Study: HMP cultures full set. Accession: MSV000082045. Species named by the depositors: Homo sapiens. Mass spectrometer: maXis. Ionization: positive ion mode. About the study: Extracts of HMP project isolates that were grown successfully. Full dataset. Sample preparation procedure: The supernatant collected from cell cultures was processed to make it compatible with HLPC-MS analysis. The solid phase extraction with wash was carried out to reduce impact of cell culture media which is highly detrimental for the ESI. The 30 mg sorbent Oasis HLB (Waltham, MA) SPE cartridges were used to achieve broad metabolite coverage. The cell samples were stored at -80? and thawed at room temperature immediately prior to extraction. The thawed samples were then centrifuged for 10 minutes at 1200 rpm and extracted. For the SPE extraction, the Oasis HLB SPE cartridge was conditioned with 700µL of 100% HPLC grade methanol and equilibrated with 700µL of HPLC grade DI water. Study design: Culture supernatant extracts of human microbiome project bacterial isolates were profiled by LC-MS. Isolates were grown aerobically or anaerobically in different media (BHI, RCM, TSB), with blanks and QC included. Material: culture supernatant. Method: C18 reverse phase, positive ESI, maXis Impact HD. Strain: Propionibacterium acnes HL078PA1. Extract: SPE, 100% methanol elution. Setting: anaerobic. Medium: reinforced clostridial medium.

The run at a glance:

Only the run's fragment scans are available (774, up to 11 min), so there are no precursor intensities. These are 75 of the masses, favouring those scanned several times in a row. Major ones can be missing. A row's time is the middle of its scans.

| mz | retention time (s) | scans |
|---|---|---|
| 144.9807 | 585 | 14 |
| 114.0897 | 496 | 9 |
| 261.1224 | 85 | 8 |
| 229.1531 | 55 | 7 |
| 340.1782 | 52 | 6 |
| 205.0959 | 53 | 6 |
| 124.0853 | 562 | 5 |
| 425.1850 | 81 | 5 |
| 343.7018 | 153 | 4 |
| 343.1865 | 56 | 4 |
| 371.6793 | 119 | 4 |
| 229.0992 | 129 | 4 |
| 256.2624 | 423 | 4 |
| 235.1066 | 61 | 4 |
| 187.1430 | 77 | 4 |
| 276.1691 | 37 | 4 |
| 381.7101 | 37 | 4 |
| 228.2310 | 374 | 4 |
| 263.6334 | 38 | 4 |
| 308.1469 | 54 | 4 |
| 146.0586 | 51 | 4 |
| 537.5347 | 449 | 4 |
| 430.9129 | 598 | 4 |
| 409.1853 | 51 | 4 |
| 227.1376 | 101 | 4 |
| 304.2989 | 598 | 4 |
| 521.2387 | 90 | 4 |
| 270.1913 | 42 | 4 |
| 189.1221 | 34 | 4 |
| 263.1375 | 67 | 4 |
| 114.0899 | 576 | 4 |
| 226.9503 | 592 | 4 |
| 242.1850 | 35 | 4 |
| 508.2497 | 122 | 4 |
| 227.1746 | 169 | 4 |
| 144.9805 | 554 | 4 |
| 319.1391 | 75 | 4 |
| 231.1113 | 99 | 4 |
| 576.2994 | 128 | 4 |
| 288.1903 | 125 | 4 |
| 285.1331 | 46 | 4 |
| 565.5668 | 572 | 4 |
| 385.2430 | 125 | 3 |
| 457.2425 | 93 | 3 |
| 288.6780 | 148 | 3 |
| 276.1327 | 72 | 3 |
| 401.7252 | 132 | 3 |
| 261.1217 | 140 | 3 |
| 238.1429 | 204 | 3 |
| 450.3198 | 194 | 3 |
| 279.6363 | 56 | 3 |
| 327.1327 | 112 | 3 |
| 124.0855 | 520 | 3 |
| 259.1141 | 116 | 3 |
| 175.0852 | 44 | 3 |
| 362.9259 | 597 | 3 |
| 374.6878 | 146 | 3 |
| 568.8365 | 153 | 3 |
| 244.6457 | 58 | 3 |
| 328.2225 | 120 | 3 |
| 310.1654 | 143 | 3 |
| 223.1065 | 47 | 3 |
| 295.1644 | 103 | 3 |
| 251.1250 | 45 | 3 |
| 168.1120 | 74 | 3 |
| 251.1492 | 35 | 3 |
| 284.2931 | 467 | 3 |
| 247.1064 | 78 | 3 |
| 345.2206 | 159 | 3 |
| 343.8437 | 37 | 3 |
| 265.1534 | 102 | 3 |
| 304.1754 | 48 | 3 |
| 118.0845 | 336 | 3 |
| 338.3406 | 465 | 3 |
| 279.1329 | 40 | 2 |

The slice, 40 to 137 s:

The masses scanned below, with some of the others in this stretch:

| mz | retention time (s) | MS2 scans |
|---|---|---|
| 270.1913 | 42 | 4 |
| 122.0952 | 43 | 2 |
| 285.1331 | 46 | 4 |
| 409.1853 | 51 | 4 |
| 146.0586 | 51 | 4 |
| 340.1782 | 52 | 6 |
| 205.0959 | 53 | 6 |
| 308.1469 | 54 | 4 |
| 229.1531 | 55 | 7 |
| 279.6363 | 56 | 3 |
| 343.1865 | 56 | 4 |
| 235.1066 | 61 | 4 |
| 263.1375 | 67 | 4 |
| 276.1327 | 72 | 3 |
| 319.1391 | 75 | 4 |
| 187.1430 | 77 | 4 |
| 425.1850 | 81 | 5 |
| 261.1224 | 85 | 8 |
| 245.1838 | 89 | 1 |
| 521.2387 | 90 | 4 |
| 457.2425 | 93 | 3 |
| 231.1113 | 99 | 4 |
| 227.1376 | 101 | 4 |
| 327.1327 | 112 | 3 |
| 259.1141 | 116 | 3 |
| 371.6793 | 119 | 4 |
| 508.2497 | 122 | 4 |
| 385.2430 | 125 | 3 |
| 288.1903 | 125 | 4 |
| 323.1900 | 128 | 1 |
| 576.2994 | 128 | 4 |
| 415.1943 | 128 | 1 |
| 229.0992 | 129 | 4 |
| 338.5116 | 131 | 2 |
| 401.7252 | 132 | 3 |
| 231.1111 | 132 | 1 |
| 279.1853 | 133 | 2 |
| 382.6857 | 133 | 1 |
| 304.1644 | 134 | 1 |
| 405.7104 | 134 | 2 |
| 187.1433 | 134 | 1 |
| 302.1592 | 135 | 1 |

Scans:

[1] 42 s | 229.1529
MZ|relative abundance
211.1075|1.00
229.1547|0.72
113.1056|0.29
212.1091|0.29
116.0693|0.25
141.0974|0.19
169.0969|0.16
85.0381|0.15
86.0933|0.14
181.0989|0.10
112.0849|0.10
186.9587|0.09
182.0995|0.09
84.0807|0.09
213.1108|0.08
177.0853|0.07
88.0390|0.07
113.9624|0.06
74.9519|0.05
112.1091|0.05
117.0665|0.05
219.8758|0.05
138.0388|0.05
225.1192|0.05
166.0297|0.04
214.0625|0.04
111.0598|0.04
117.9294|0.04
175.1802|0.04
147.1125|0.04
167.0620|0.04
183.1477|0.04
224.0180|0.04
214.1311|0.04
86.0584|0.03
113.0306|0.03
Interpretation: The ion is C11H21N2O3+. This scan alone may not settle the call. Much of the strong signal is not assigned to this ion.

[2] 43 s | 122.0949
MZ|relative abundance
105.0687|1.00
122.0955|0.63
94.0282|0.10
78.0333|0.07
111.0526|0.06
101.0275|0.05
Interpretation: Losses from the precursor: NH3 to 105.0687. By mass alone: 78.0333 C5H4N+. Formula: undetermined. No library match.

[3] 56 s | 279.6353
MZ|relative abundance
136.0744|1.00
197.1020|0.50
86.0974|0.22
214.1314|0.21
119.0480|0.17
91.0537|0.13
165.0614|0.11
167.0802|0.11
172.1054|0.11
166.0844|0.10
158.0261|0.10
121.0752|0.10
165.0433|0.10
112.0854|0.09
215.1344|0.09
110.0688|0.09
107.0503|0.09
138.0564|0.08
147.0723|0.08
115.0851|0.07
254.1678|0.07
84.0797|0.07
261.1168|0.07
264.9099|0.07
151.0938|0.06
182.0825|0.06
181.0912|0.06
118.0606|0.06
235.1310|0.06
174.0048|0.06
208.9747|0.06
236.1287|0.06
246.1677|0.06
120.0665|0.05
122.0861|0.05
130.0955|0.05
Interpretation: Formula: undetermined. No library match.

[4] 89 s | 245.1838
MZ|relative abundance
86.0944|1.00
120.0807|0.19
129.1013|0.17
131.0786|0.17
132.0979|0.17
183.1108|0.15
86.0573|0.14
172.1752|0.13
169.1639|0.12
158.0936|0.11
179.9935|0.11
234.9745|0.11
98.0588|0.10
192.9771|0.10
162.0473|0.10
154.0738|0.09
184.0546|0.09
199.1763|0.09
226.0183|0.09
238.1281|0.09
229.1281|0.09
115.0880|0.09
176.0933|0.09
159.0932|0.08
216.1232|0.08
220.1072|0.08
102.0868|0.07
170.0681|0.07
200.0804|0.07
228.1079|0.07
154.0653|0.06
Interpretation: The ion is C12H25N2O3+. This scan alone may not settle the call. Much of the strong signal is not assigned to this ion.

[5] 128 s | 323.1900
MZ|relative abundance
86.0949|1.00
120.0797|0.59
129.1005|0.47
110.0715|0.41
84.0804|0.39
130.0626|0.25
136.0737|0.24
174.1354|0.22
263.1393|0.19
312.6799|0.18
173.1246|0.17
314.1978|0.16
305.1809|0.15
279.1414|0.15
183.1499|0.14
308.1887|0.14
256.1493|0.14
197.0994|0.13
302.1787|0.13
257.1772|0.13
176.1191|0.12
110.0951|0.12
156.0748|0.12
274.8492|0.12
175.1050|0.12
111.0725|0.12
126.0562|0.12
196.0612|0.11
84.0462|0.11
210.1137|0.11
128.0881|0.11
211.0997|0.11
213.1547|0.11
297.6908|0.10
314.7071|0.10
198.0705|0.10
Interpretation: By mass alone: 86.0949 C5H12N+, 84.0804 C5H10N+. Often a marker: 86.0949 (leucine or isoleucine immonium), 84.0804 (lysine or pipecolate immonium); isomers are possible. Formula: undetermined. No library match.

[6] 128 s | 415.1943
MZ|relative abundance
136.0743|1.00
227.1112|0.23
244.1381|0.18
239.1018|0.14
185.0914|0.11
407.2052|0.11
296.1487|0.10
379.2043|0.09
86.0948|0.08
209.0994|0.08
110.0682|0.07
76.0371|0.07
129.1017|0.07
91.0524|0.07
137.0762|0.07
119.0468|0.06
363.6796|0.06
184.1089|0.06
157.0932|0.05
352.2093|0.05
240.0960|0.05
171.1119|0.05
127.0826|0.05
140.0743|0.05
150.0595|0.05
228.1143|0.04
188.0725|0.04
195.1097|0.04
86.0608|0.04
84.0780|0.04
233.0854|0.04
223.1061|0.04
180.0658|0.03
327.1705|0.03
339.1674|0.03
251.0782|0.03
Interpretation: Best ion formula, uncertain: C21H27N4O5+. This scan alone may not settle the call.
Assigned peaks: 129.1017 C6H13N2O+; 136.0743 C8H10NO+; 171.1119 C8H15N2O2+; 185.0914 C8H13N2O3+; 239.1018 C11H15N2O4+ (loss of C10H12N2O); 240.0960 C10H14N3O4+ (loss of C11H13NO); 296.1487 C15H22NO5+ (loss of C6H5N3)

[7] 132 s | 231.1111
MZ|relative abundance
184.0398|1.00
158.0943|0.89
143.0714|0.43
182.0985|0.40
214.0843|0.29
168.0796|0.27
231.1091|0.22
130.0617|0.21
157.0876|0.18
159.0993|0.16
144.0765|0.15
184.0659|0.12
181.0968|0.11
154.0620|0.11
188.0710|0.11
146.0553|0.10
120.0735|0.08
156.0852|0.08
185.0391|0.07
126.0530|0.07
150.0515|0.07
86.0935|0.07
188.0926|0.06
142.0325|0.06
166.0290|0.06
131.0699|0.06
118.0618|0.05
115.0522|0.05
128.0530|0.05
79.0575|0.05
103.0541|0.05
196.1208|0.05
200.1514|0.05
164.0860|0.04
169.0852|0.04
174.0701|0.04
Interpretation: Best ion formula, uncertain: C13H15N2O2+. Much of the strong signal is not assigned to this ion.

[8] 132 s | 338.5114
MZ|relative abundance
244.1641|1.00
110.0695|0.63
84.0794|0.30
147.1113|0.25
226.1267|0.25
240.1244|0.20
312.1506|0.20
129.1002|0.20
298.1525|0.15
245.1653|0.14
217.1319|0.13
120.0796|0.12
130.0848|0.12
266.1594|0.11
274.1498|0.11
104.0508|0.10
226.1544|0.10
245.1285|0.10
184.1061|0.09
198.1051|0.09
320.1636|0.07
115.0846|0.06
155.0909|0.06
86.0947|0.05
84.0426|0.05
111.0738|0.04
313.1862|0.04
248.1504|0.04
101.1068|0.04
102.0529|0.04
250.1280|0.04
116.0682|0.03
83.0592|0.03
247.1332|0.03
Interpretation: By mass alone: 84.0794 C5H10N+. Often a marker: 84.0794 (lysine or pipecolate immonium); isomers are possible. Formula: undetermined. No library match.

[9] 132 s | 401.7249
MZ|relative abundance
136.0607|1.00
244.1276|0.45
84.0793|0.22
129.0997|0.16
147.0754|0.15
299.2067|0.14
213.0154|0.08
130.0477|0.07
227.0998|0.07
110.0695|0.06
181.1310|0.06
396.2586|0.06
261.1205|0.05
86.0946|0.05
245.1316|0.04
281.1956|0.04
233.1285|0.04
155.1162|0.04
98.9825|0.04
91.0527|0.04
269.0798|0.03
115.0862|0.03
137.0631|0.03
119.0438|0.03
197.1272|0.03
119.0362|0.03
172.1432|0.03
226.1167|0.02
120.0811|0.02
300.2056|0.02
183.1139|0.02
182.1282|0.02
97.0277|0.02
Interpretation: By mass alone: 147.0754 C5H11N2O3+, 84.0793 C5H10N+. Often a marker: 84.0793 (lysine or pipecolate immonium); isomers are possible. Formula: undetermined. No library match.

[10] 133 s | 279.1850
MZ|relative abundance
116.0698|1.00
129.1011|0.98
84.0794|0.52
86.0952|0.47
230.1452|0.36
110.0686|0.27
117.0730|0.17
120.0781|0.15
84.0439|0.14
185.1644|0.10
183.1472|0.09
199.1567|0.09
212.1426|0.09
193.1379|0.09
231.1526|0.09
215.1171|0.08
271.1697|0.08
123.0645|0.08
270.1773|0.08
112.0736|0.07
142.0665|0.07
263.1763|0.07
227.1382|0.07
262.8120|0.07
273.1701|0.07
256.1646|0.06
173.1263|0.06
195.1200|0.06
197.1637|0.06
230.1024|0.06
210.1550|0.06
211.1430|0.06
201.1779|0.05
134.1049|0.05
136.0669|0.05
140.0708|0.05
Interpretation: Best ion formula, uncertain: C19H23N2+. This scan alone may not settle the call. Much of the strong signal is not assigned to this ion.

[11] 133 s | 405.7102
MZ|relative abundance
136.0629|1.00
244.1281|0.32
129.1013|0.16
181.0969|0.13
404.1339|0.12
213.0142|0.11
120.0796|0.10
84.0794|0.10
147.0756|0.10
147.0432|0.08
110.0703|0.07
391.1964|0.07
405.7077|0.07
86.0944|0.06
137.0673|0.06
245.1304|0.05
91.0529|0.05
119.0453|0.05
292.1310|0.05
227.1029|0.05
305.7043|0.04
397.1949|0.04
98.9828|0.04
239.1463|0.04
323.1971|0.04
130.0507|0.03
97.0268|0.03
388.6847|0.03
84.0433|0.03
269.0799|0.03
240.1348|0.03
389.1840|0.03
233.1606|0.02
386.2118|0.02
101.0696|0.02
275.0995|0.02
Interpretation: By mass alone: 147.0756 C5H11N2O3+, 84.0794 C5H10N+. Formula: undetermined. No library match.

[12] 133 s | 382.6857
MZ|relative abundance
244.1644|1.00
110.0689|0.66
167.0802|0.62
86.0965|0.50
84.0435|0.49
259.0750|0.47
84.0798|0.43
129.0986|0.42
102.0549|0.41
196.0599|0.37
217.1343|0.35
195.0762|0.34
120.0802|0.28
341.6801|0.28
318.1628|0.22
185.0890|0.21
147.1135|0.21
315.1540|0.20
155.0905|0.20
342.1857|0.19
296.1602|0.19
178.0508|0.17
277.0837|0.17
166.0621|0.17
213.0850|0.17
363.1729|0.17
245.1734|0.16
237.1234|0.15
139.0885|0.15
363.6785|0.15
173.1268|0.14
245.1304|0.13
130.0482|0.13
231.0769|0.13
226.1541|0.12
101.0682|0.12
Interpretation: By mass alone: 120.0802 C8H10N+, 102.0549 C4H8NO2+, 86.0965 C5H12N+, 84.0798 C5H10N+. Often a marker: 120.0802 (phenylalanine immonium), 86.0965 (leucine or isoleucine immonium), 84.0798 (lysine or pipecolate immonium); isomers are possible. Formula: undetermined. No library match.

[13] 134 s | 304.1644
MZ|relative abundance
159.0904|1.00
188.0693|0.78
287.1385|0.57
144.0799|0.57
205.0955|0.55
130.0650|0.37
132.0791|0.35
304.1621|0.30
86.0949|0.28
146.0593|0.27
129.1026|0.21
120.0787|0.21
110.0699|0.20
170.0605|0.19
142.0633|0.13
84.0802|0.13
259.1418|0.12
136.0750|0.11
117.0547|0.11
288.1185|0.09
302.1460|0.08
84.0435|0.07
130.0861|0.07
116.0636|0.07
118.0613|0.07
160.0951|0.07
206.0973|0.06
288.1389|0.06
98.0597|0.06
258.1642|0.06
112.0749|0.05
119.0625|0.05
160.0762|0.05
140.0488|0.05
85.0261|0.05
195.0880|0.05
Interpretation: Tentatively tryptophylvaline, CC(C)C(NC(=O)C(N)Cc1c[nH]c2ccccc12)C(=O)O or a related isomer (C16H21N3O3, [M+H]+).
Assigned peaks: 84.0435 C4H6NO+; 84.0802 C5H10N+; 98.0597 C5H8NO+; 110.0699 C5H8N3+ (loss of C11H14O3); 117.0547 C5H9O3+ (loss of C11H13N3); 118.0613 C3H8N3O2+ (loss of C13H14O); 129.1026 C6H13N2O+ (loss of C10H9NO2); 130.0650 C9H8N+ (loss of C7H14N2O3); 130.0861 C6H12NO2+ (loss of C10H10N2O); 136.0750 C8H10NO+ (loss of C8H12N2O2); 140.0488 C10H6N+ (loss of C6H16N2O3); 144.0799 C10H10N+ (loss of C6H12N2O3); 146.0593 C9H8NO+ (loss of C7H14N2O2); 159.0904 C10H11N2+ (loss of C6H11NO3); 160.0762 C10H10NO+ (loss of C6H12N2O2); 170.0605 C11H8NO+ (loss of C5H14N2O2); 188.0693 C11H10NO2+ (loss of C5H12N2O); 205.0955 C11H13N2O2+ (loss of C5H9NO); 259.1418 C15H19N2O2+ (loss of CH3NO); 287.1385 C16H19N2O3+ (loss of NH3); 304.1621 C16H22N3O3+ precursor

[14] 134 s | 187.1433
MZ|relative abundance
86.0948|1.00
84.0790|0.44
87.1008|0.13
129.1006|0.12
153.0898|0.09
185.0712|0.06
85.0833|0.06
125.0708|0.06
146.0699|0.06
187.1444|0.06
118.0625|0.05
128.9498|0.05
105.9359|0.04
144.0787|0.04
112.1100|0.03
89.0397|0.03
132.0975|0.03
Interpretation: The ion is C9H19N2O2+. This scan alone may not settle the call. Much of the strong signal is not assigned to this ion.

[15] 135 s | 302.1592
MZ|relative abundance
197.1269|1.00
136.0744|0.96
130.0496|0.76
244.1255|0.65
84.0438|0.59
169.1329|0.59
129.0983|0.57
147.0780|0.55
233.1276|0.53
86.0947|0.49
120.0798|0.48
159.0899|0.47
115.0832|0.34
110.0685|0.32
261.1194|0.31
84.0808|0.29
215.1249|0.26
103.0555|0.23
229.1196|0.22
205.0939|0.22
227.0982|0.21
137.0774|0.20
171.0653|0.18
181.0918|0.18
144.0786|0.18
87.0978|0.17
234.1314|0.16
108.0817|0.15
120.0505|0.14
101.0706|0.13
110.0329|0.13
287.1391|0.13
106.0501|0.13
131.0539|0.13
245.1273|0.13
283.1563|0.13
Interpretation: By mass alone: 130.0496 C5H8NO3+, 106.0501 C3H8NO3+, 101.0706 C4H9N2O+, 84.0808 C5H10N+, 84.0438 C4H6NO+. Often a marker: 84.0808 (lysine or pipecolate immonium), 84.0438 (glutamate or glutamine fragment); isomers are possible. Formula: undetermined. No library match.

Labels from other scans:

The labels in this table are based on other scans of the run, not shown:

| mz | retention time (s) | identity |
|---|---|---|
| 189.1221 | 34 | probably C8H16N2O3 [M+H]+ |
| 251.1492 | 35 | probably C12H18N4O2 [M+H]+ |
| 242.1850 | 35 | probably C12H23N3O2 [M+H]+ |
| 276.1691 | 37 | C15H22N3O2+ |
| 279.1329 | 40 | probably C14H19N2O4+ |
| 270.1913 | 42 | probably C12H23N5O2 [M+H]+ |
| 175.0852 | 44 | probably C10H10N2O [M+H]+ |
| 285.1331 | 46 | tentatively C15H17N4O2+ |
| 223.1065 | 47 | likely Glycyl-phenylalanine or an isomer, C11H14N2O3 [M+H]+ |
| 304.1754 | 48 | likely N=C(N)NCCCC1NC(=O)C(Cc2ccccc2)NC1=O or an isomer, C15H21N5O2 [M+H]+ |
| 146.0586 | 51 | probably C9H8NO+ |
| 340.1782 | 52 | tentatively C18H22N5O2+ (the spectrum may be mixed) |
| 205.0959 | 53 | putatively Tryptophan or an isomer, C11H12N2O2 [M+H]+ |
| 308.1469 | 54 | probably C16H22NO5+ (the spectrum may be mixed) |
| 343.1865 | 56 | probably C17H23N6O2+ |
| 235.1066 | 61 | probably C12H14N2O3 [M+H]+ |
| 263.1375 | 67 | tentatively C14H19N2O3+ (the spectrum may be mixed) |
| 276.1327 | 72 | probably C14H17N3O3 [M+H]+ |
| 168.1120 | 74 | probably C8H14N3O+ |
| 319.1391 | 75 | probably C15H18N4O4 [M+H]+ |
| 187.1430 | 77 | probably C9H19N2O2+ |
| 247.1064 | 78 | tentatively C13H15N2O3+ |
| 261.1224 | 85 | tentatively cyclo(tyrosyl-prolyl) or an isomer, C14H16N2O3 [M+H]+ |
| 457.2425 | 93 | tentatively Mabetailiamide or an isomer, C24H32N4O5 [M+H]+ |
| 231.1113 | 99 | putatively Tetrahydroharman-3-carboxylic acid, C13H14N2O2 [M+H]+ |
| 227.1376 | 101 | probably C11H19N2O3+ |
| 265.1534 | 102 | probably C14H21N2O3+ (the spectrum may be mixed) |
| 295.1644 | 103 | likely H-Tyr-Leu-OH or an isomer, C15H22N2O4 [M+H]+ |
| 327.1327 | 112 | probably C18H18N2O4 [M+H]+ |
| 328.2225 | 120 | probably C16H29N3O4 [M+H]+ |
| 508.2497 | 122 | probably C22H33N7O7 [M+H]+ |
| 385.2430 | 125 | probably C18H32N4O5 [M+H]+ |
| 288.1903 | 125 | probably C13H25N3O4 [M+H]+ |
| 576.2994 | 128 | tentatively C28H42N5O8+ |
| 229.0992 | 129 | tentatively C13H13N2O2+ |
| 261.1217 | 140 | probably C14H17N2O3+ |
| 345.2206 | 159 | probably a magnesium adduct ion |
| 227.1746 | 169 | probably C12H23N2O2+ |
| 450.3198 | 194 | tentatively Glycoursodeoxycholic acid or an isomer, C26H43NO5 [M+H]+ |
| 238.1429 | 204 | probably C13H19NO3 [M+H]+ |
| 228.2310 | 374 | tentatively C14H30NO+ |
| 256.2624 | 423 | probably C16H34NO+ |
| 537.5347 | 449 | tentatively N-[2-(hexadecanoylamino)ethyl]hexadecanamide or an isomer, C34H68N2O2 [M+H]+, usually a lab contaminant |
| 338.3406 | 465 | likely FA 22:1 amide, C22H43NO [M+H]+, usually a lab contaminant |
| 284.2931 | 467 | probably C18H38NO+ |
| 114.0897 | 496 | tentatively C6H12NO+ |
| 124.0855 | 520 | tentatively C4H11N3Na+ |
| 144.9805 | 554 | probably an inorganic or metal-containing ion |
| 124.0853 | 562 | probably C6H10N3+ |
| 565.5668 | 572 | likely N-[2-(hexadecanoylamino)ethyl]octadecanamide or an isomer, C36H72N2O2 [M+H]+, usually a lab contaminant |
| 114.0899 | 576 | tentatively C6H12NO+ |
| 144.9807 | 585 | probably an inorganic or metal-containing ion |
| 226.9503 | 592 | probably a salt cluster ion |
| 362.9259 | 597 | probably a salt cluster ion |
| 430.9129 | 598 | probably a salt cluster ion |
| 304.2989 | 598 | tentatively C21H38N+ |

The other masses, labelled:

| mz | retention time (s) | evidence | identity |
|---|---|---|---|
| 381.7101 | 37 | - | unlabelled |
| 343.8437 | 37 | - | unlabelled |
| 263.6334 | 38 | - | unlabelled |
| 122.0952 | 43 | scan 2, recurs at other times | unlabelled (perhaps background, or a peak's tail) |
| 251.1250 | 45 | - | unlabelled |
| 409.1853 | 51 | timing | probably [2M+H]+ of the molecule that gives 205.0959 (putatively Tryptophan or an isomer) |
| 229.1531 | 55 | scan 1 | probably C11H21N2O3+ (the spectrum may be mixed) |
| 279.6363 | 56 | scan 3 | unlabelled |
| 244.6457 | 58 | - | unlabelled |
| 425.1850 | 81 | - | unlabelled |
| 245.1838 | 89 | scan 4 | probably C12H25N2O3+ (the spectrum may be mixed) |
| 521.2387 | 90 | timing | probably [2M+H]+ of the molecule that gives 261.1224 (tentatively cyclo(tyrosyl-prolyl) or an isomer) |
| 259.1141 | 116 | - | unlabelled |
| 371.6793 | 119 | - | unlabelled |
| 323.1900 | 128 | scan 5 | unlabelled |
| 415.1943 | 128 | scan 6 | tentatively C21H27N4O5+ |
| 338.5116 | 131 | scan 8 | unlabelled |
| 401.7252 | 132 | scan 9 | unlabelled |
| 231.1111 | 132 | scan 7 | tentatively C13H15N2O2+ (the spectrum may be mixed) |
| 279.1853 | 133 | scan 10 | tentatively C19H23N2+ (the spectrum may be mixed) |
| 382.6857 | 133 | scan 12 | unlabelled |
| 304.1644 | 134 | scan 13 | tentatively tryptophylvaline or an isomer, C16H21N3O3 [M+H]+ |
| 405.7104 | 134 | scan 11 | unlabelled |
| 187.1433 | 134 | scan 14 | probably C9H19N2O2+ (the spectrum may be mixed) |
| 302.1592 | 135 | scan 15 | unlabelled |
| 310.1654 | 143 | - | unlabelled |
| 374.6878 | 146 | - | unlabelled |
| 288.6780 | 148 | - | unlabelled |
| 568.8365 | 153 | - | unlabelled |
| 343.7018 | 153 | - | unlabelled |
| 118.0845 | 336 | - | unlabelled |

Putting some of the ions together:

- At 53 s, 2 masses probably come from one molecule, putatively Tryptophan or an isomer (C11H12N2O2): 205.0959 [M+H]+ and 409.1853 [2M+H]+.
- At 85 s, 2 masses probably come from one molecule, tentatively cyclo(tyrosyl-prolyl) or an isomer (C14H16N2O3): 261.1224 [M+H]+ and 521.2387 [2M+H]+.